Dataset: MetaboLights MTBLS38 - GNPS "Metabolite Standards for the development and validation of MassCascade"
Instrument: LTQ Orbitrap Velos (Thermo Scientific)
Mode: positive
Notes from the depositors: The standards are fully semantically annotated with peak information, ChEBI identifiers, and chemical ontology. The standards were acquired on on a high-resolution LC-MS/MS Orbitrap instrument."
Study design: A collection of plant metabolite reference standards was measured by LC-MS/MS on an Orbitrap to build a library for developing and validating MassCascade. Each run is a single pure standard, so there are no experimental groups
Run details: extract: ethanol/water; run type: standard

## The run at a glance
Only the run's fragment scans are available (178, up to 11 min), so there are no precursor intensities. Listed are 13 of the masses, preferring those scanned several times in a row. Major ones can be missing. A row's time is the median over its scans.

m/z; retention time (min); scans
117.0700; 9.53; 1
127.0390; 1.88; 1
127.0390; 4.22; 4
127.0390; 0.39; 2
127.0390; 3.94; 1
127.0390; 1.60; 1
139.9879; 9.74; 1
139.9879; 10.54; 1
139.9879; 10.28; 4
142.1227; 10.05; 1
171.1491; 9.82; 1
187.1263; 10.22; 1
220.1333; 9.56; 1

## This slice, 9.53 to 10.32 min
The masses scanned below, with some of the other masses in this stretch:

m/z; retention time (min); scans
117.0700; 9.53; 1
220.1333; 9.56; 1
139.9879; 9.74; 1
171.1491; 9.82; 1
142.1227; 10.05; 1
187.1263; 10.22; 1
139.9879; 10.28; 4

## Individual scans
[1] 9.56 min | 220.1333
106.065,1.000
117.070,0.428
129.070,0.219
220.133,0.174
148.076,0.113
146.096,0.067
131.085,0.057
C13H18NO2+; most likely C13H17NO2 as [M+H]+. No structure assigned. Estimated probability 0.72.
Annotated peaks: 106.065 C7H8N+; 117.070 C9H9+; 129.070 C10H9+ (loss of C3H9NO2); 131.085 C10H11+ (loss of C3H7NO2); 146.096 C10H12N+ (loss of C3H6O2); 148.076 C9H10NO+ (loss of C4H8O); 220.133 precursor

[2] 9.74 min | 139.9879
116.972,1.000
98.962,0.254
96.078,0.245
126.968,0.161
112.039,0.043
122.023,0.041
Likely inorganic or metal-containing ion. Estimated probability 0.80.

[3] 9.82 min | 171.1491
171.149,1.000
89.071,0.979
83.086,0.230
C9H19N2O+; most likely C9H18N2O as [M+H]+. No structure assigned. Estimated probability 0.76.
Annotated peaks: 83.086 C6H11+ (loss of C3H8N2O); 89.071 C3H9N2O+ (loss of C6H10); 171.149 precursor

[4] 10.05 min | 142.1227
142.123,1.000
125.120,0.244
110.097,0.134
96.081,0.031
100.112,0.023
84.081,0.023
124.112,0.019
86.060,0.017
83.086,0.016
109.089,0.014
C8H16NO+; most likely C8H15NO as [M+H]+. No structure assigned. Estimated probability 0.87.
Chance of each structure for C8H15NO [M+H]+: 2,2,4,4-tetramethyl-1-oxido-3H-pyrrol-1-ium, CC1(C)C=[N+]([O-])C(C)(C)C1: 0.17; N-(2,2,4,4-tetramethylcyclobutylidene)hydroxylamine, CC1(C)CC(C)(C)C1=NO: 0.05; N-(2,2,3,3-tetramethylcyclobutylidene)hydroxylamine, CC1(C)CC(=NO)C1(C)C: 0.04; 2,2,3,5-tetramethyl-1-oxido-3,4-dihydropyrrol-1-ium, CC1=[N+]([O-])C(C)(C)C(C)C1: 0.03; none of these: 0.71
Annotated peaks: 83.086 C6H11+ (loss of C2H5NO); 84.081 C5H10N+ (loss of C3H6O); 86.060 C4H8NO+ (loss of C4H8); 96.081 C6H10N+ (loss of C2H6O); 100.112 C6H14N+ (loss of C2H2O); 110.097 C7H12N+ (loss of CH4O); 124.112 C8H14N+ (loss of H2O); 142.123 precursor

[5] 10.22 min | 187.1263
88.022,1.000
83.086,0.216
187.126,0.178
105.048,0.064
[M+H]+ of C9H18N2S, probably 3-cyclohexyl-1,1-dimethylthiourea, CN(C)C(=S)NC1CCCCC1. Estimated probability 0.76.
Chance of each structure for C9H18N2S [M+H]+: 3-cyclohexyl-1,1-dimethylthiourea, CN(C)C(=S)NC1CCCCC1: 0.76; none of these: 0.24
Annotated peaks: 83.086 C6H11+ (*C1CCCCC1); 88.022 C3H6NS+ (loss of C6H13N); 105.048 C3H9N2S+ (loss of C6H10); 187.126 precursor

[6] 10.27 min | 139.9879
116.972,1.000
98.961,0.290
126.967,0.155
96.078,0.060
Likely inorganic or metal-containing ion. Estimated probability 0.80.

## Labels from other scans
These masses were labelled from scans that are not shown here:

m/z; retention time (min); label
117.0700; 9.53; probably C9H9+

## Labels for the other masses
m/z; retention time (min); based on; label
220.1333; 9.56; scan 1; probably C13H17NO2 [M+H]+
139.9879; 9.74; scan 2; probably an inorganic or metal-containing ion
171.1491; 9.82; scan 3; probably C9H18N2O [M+H]+
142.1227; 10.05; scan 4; probably C8H15NO [M+H]+
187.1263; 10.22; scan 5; likely 3-cyclohexyl-1,1-dimethylthiourea, C9H18N2S [M+H]+
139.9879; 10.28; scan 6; probably an inorganic or metal-containing ion